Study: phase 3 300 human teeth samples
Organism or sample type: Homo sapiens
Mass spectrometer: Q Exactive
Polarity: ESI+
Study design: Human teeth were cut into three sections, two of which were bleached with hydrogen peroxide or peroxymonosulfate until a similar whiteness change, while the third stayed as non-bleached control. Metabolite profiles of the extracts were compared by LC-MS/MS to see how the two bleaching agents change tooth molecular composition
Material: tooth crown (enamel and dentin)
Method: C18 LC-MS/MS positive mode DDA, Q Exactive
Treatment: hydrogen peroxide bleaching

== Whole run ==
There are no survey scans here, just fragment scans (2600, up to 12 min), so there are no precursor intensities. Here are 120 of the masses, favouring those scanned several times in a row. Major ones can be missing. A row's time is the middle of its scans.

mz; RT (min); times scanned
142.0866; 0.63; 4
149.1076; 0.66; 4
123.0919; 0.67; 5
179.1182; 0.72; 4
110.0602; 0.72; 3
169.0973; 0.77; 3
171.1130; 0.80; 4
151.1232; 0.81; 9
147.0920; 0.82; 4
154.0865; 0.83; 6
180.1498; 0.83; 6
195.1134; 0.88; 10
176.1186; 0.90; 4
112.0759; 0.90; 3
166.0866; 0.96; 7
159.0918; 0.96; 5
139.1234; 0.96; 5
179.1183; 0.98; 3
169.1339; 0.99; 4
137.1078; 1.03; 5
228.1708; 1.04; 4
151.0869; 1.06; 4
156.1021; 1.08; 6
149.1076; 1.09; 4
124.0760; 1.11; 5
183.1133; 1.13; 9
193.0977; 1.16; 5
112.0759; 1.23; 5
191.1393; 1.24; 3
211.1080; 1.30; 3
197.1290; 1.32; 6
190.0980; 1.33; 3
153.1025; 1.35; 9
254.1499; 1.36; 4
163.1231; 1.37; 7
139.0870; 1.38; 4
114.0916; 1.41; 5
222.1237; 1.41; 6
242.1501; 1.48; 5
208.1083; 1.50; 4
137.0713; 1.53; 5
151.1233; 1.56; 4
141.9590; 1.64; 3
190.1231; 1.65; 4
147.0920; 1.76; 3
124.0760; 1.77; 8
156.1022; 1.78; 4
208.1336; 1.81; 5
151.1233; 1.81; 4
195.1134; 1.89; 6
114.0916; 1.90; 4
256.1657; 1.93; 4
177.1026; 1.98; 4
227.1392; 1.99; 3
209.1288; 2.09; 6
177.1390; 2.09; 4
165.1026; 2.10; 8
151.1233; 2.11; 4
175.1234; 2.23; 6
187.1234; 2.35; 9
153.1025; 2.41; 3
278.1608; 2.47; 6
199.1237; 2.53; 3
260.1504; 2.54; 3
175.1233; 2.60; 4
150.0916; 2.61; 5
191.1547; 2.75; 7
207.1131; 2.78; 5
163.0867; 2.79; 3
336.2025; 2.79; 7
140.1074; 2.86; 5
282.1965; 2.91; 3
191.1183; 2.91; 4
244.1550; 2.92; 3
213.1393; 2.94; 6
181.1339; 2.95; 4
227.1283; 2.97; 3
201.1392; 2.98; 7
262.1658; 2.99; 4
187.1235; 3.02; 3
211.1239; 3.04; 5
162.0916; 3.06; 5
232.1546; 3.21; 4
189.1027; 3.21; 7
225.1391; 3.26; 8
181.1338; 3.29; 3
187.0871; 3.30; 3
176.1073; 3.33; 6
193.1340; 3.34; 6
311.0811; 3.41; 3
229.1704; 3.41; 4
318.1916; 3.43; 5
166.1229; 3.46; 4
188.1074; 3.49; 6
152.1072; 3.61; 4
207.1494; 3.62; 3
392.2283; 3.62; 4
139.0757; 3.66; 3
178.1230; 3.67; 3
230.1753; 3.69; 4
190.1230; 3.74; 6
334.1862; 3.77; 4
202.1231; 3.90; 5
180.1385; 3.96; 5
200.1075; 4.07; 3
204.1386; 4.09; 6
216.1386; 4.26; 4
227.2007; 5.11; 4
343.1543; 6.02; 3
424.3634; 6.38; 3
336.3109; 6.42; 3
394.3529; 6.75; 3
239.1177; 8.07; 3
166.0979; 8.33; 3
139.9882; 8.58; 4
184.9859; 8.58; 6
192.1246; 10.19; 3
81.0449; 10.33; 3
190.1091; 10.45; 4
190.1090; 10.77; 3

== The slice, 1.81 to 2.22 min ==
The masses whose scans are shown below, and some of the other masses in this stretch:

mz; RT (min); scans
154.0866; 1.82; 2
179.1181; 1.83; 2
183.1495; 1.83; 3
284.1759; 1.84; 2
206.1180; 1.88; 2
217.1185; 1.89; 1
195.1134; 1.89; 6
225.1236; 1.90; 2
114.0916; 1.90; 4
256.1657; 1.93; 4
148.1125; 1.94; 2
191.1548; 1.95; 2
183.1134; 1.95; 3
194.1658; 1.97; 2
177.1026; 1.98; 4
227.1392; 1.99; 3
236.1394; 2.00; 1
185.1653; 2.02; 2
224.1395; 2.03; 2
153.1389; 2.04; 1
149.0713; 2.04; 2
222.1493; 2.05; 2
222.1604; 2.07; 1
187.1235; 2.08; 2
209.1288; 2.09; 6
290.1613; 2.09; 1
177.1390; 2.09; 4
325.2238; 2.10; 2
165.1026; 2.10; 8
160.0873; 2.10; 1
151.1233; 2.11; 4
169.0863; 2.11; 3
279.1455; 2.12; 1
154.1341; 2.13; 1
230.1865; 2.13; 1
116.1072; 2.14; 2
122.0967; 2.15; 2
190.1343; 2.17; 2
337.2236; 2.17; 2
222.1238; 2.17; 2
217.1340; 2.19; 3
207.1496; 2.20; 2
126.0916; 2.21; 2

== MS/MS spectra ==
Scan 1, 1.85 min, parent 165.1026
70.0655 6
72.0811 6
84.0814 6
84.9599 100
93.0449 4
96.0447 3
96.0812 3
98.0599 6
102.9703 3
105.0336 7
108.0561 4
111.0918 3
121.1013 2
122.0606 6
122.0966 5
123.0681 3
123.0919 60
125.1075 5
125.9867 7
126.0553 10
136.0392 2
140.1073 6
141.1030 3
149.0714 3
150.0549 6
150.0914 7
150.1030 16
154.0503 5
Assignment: Composition C9H13N2O+; not identified further. This scan alone may not settle the call. Much of the strong signal is not assigned to this ion.

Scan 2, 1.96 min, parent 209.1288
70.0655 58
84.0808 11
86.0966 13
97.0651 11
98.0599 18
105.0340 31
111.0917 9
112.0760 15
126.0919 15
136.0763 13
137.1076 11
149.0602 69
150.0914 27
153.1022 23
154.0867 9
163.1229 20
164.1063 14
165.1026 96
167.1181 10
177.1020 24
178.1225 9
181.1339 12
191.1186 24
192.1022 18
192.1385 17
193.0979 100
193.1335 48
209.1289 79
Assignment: Composition C11H17N2O2+; not identified further.
Assigned peaks: 70.0655 = C4H8N+; 84.0808 = C5H10N+; 86.0966 = C5H12N+; 97.0651 = C6H9O+; 98.0599 = C5H8NO+; 105.0340 = C7H5O+; 111.0917 = C6H11N2+; 112.0760 = C6H10NO+; 126.0919 = C7H12NO+; 136.0763 = C8H10NO+; 137.1076 = C8H13N2+; 149.0602 = C9H9O2+; 150.0914 = C9H12NO+; 153.1022 = C8H13N2O+; 154.0867 = C8H12NO2+; 163.1229 = C10H15N2+; 165.1026 = C9H13N2O+; 167.1181 = C9H15N2O+; 177.1020 = C10H13N2O+; 181.1339 = C10H17N2O+; 191.1186 = C11H15N2O+; 192.1022 = C11H14NO2+; 193.0979 = C10H13N2O2+; 209.1289 = C11H17N2O2+ (precursor)

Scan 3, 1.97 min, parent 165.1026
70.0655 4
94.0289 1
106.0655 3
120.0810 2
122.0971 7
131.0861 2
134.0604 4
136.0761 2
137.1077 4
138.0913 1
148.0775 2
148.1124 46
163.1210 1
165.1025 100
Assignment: Tentative composition C9H13N2O+.

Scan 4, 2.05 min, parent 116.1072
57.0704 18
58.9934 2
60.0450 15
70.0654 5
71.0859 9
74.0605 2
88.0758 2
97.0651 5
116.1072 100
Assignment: Composition C6H14NO+; not identified further.
Assigned peaks: 57.0704 = C4H9+; 60.0450 = C2H6NO+; 70.0654 = C4H8N+; 71.0859 = C5H11+; 74.0605 = C3H8NO+; 88.0758 = C4H10NO+; 116.1072 = C6H14NO+ (precursor)

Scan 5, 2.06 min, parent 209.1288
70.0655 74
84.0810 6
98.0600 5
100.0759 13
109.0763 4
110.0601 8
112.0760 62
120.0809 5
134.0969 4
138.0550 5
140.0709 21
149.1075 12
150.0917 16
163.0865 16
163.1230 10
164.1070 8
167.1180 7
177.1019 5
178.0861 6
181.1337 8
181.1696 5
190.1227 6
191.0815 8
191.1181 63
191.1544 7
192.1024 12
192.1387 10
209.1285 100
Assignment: Composition C11H17N2O2+; not identified further.
Assigned peaks: 70.0655 = C4H8N+; 84.0810 = C5H10N+; 98.0600 = C5H8NO+; 100.0759 = C5H10NO+; 109.0763 = C6H9N2+; 110.0601 = C6H8NO+; 112.0760 = C6H10NO+; 120.0809 = C8H10N+; 134.0969 = C9H12N+; 138.0550 = C7H8NO2+; 140.0709 = C7H10NO2+; 149.1075 = C9H13N2+; 150.0917 = C9H12NO+; 163.0865 = C9H11N2O+; 163.1230 = C10H15N2+; 164.1070 = C10H14NO+; 167.1180 = C9H15N2O+; 177.1019 = C10H13N2O+; 178.0861 = C10H12NO2+; 181.1337 = C10H17N2O+; 191.1181 = C11H15N2O+; 192.1024 = C11H14NO2+; 209.1285 = C11H17N2O2+ (precursor)

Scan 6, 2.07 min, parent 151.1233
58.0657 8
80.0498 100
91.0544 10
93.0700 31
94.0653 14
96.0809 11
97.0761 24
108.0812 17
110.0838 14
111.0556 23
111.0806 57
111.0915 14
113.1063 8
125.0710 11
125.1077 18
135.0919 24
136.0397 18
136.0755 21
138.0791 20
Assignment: Composition C9H15N2+; not identified further.
Assigned peaks: 58.0657 = C3H8N+; 80.0498 = C5H6N+; 91.0544 = C7H7+; 93.0700 = C7H9+; 94.0653 = C6H8N+; 96.0809 = C6H10N+; 97.0761 = C5H9N2+; 108.0812 = C7H10N+; 111.0915 = C6H11N2+; 125.1077 = C7H13N2+; 135.0919 = C8H11N2+

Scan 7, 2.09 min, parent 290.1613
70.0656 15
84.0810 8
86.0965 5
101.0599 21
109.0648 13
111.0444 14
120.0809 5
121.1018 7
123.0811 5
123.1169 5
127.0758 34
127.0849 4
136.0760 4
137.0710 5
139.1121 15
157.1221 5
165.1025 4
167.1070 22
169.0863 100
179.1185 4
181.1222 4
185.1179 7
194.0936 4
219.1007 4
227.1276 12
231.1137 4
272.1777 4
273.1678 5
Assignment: C13H24NO6+; most likely C13H20O6 as [M+NH4]+. No structure assigned.
Chance of each structure for C13H20O6 [M+NH4]+: 6,8-dioxotridecanedioic acid, O=C(O)CCCCC(=O)CC(=O)CCCCC(=O)O (0.05); CCC1CC(=O)OC(C)CC(=O)OC(C)CC(=O)O1 (0.03); CC(C)(CC(=O)CC(=O)CC(C)(C)C(=O)O)C(=O)O (in silico) (0.03); none of these (0.89)
Assigned peaks: 101.0599 = C5H9O2+; 109.0648 = C7H9O+; 111.0444 = C6H7O2+; 121.1018 = C9H13+; 123.0811 = C8H11O+; 123.1169 = C9H15+; 127.0758 = C7H11O2+; 139.1121 = C9H15O+; 157.1221 = C9H17O2+; 167.1070 = C10H15O2+; 169.0863 = C9H13O3+; 181.1222 = C11H17O2+; 185.1179 = C10H17O3+; 227.1276 = C12H19O4+

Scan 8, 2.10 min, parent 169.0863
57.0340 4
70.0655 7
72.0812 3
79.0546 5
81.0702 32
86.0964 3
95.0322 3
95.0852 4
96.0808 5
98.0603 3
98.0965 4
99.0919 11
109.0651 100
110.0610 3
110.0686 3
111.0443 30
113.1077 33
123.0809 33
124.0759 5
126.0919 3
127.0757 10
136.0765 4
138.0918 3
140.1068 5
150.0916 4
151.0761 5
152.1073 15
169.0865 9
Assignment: C9H13O3+; most likely C9H12O3 as [M+H]+. No structure assigned.
Chance of each structure for C9H12O3 [M+H]+: 3-methyl-2-(3-oxobutyl)-2H-furan-5-one, CC(=O)CCC1OC(=O)C=C1C (0.22); 3,5-dimethyl-5-(2-oxopropyl)furan-2-one, CC(=O)CC1(C)C=C(C)C(=O)O1 (0.10); CC(=O)CCC1=C(C)COC1=O (in silico) (0.05); none of these (0.63)
Assigned peaks: 79.0546 = C6H7+; 81.0702 = C6H9+; 95.0852 = C7H11+; 109.0651 = C7H9O+; 111.0443 = C6H7O2+; 123.0809 = C8H11O+; 127.0757 = C7H11O2+; 151.0761 = C9H11O2+; 169.0865 = C9H13O3+ (precursor)

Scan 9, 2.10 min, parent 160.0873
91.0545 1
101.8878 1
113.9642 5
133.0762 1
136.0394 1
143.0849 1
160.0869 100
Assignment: Likely inorganic or metal-containing ion. This scan alone may not settle the call.

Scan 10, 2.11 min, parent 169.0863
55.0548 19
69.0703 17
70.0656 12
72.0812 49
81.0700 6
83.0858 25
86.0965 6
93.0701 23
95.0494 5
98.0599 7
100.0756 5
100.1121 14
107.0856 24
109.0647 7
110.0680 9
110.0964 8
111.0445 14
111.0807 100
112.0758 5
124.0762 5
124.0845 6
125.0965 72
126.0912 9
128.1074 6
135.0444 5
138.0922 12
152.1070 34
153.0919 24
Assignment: Losses from the precursor: CO2 to 125.0965, C3H2O3 to 83.0858. By mass alone: 125.0965 C8H13O+, 124.0762 C7H10NO+, 112.0758 C6H10NO+, 111.0807 C7H11O+, 111.0445 C6H7O2+, 109.0647 C7H9O+, 107.0856 C8H11+, 100.0756 C5H10NO+, 98.0599 C5H8NO+, 95.0494 C6H7O+, 93.0701 C7H9+, 83.0858 C6H11+, 81.0700 C6H9+, 69.0703 C5H9+. No confident formula. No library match.

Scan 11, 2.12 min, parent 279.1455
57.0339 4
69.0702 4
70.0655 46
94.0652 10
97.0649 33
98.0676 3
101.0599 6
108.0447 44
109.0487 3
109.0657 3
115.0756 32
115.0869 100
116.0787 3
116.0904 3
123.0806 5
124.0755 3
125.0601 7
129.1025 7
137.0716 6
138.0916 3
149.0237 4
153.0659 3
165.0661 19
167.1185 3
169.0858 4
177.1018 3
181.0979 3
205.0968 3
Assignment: C13H19N4O3+; most likely C13H18N4O3 as [M+H]+. No structure assigned. Class: Carboxylic acids and derivatives.
Chance of each structure for C13H18N4O3 [M+H]+: Cn1cccc1C(=O)NCC(=O)N1CCCC1C(N)=O (in silico) (0.17); none of these (0.83)
Assigned peaks: 69.0702 = C5H9+; 70.0655 = C4H8N+; 94.0652 = C6H8N+; 97.0649 = C6H9O+; 101.0599 = C5H9O2+; 108.0447 = C6H6NO+; 115.0756 = C6H11O2+; 115.0869 = C5H11N2O+; 123.0806 = C8H11O+; 125.0601 = C7H9O2+; 129.1025 = C6H13N2O+; 137.0716 = C7H9N2O+; 165.0661 = C8H9N2O2+; 169.0858 = C9H13O3+

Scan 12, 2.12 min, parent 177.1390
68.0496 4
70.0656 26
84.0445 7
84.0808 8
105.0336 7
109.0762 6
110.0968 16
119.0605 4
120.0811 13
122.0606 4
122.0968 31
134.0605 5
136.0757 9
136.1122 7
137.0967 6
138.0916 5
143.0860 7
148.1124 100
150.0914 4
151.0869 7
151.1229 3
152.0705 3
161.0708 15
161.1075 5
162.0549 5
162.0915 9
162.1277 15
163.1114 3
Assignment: Tentative composition C11H17N2+.
Assigned peaks: 68.0496 = C4H6N+; 70.0656 = C4H8N+; 84.0808 = C5H10N+; 109.0762 = C6H9N2+; 110.0968 = C7H12N+; 120.0811 = C8H10N+; 122.0968 = C8H12N+; 136.1122 = C9H14N+; 148.1124 = C10H14N+; 161.1075 = C10H13N2+

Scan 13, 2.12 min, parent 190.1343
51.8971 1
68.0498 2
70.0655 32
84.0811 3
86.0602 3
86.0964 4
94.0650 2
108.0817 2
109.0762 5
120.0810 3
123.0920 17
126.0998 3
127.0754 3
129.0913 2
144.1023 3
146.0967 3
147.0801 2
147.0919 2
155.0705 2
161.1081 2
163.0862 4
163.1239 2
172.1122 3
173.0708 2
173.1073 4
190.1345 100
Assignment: C11H16N3+; most likely C11H15N3 as [M+H]+. No structure assigned. This scan alone may not settle the call.
Assigned peaks: 68.0498 = C4H6N+; 70.0655 = C4H8N+; 84.0811 = C5H10N+; 86.0964 = C5H12N+; 94.0650 = C6H8N+; 108.0817 = C7H10N+; 109.0762 = C6H9N2+; 120.0810 = C8H10N+; 123.0920 = C7H11N2+; 146.0967 = C10H12N+; 147.0919 = C9H11N2+; 161.1081 = C10H13N2+; 163.1239 = C10H15N2+; 173.1073 = C11H13N2+; 190.1345 = C11H16N3+ (precursor)

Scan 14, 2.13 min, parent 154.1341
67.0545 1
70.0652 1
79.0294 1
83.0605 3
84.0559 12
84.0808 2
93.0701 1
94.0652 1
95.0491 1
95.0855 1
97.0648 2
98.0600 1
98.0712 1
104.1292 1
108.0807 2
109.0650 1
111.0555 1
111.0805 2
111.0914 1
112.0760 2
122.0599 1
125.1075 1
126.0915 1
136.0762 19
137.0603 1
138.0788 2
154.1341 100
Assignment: Tentative composition C8H16N3+.

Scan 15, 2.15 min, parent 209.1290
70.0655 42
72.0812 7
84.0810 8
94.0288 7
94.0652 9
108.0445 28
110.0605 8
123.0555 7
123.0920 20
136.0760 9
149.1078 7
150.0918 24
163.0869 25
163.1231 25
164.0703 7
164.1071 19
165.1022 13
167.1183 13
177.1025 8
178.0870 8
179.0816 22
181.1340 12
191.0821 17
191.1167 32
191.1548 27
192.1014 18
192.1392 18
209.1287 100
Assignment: Composition C11H17N2O2+; not identified further.
Assigned peaks: 70.0655 = C4H8N+; 72.0812 = C4H10N+; 84.0810 = C5H10N+; 94.0288 = C5H4NO+; 94.0652 = C6H8N+; 108.0445 = C6H6NO+; 110.0605 = C6H8NO+; 123.0555 = C6H7N2O+; 123.0920 = C7H11N2+; 136.0760 = C8H10NO+; 149.1078 = C9H13N2+; 150.0918 = C9H12NO+; 163.0869 = C9H11N2O+; 163.1231 = C10H15N2+; 164.0703 = C9H10NO2+; 164.1071 = C10H14NO+; 165.1022 = C9H13N2O+; 167.1183 = C9H15N2O+; 177.1025 = C10H13N2O+; 178.0870 = C10H12NO2+; 179.0816 = C9H11N2O2+; 181.1340 = C10H17N2O+; 192.1014 = C11H14NO2+; 209.1287 = C11H17N2O2+ (precursor)

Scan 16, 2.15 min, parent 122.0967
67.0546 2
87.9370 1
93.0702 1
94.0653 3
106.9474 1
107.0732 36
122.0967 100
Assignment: C8H12N+; most likely C8H11N as [M+H]+. No structure assigned.
Chance of each structure for C8H11N [M+H]+: N,N-Dimethylaniline, CN(C)c1ccccc1 (0.24); 2,4,6-Trimethylpyridine, Cc1cc(C)nc(C)c1 (0.06); 2-Ethyl-5-methylpyridine, CCc1ccc(C)cn1 (0.05); none of these (0.65)
Assigned peaks: 67.0546 = C5H7+; 94.0653 = C6H8N+; 107.0732 = C7H9N+•; 122.0967 = C8H12N+ (precursor)

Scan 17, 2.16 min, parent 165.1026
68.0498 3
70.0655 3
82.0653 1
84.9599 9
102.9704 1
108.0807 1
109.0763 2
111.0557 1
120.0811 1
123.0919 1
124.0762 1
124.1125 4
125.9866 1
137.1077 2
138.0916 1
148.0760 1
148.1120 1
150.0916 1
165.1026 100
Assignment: Tentative composition C9H13N2O+.
Assigned peaks: 68.0498 = C4H6N+; 70.0655 = C4H8N+; 82.0653 = C5H8N+; 108.0807 = C7H10N+; 109.0763 = C6H9N2+; 111.0557 = C5H7N2O+; 120.0811 = C8H10N+; 123.0919 = C7H11N2+; 124.0762 = C7H10NO+; 137.1077 = C8H13N2+; 138.0916 = C8H12NO+; 148.0760 = C9H10NO+; 165.1026 = C9H13N2O+ (precursor)

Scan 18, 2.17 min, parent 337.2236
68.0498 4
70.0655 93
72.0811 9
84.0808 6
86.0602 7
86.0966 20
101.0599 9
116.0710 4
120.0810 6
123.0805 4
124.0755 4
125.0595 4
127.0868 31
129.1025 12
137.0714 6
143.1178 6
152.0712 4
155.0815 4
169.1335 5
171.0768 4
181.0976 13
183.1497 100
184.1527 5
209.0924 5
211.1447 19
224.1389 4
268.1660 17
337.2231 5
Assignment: Tentative composition C17H29N4O3+. Another ion of the same compound would help confirm this.
Assigned peaks: 70.0655 = C4H8N+; 72.0811 = C4H10N+; 84.0808 = C5H10N+; 86.0602 = C4H8NO+; 86.0966 = C5H12N+; 101.0599 = C5H9O2+; 120.0810 = C8H10N+; 123.0805 = C8H11O+; 127.0868 = C6H11N2O+; 129.1025 = C6H13N2O+; 137.0714 = C7H9N2O+; 143.1178 = C7H15N2O+; 152.0712 = C8H10NO2+; 169.1335 = C9H17N2O+; 171.0768 = C7H11N2O3+; 181.0976 = C9H13N2O2+; 183.1497 = C10H19N2O+; 209.0924 = C10H13N2O3+; 211.1447 = C11H19N2O2+; 224.1389 = C11H18N3O2+; 268.1660 = C13H22N3O3+; 337.2231 = C17H29N4O3+ (precursor)

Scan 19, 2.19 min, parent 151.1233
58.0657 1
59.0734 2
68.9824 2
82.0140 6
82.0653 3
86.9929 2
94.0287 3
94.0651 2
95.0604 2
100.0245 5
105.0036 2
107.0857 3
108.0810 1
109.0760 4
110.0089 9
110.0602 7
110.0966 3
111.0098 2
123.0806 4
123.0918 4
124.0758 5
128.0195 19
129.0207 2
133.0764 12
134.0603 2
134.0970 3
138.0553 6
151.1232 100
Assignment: Composition C9H15N2+; not identified further. This scan alone may not settle the call.

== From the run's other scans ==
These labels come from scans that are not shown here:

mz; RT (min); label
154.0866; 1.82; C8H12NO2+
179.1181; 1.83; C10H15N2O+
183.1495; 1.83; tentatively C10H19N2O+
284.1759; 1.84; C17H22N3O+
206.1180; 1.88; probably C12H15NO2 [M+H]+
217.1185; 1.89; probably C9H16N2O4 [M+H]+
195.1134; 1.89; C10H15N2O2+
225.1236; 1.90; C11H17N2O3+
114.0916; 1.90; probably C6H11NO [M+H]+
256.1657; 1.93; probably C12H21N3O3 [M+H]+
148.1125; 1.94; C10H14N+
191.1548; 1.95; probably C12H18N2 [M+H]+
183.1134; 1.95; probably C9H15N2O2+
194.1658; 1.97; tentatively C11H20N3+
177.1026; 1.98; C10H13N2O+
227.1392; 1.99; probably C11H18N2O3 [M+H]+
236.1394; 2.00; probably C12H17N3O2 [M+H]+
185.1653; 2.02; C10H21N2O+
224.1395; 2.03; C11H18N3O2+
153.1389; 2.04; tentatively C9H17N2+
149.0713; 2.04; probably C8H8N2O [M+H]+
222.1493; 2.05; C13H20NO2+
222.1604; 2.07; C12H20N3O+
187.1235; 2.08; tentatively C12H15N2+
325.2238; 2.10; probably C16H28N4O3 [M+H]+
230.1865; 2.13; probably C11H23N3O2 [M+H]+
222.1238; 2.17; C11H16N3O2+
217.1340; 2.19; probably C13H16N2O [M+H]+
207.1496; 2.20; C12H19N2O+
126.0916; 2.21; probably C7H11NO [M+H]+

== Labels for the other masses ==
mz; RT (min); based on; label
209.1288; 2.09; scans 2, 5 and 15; C11H17N2O2+
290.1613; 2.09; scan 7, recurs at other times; probably C13H20O6 [M+NH4]+ (perhaps background, or a peak's tail)
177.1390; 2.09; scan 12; tentatively C11H17N2+
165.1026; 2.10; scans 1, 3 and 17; probably C9H13N2O+ (the spectrum may be mixed)
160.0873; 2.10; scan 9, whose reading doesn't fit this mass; no label
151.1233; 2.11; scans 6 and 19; C9H15N2+
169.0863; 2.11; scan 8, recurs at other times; probably C9H12O3 [M+H]+ (perhaps background, or a peak's tail)
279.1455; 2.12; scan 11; probably C13H18N4O3 [M+H]+
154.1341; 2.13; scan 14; tentatively C8H16N3+
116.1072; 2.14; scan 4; C6H14NO+
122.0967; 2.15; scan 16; probably C8H11N [M+H]+
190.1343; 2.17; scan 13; probably C11H15N3 [M+H]+
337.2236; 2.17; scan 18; tentatively C17H29N4O3+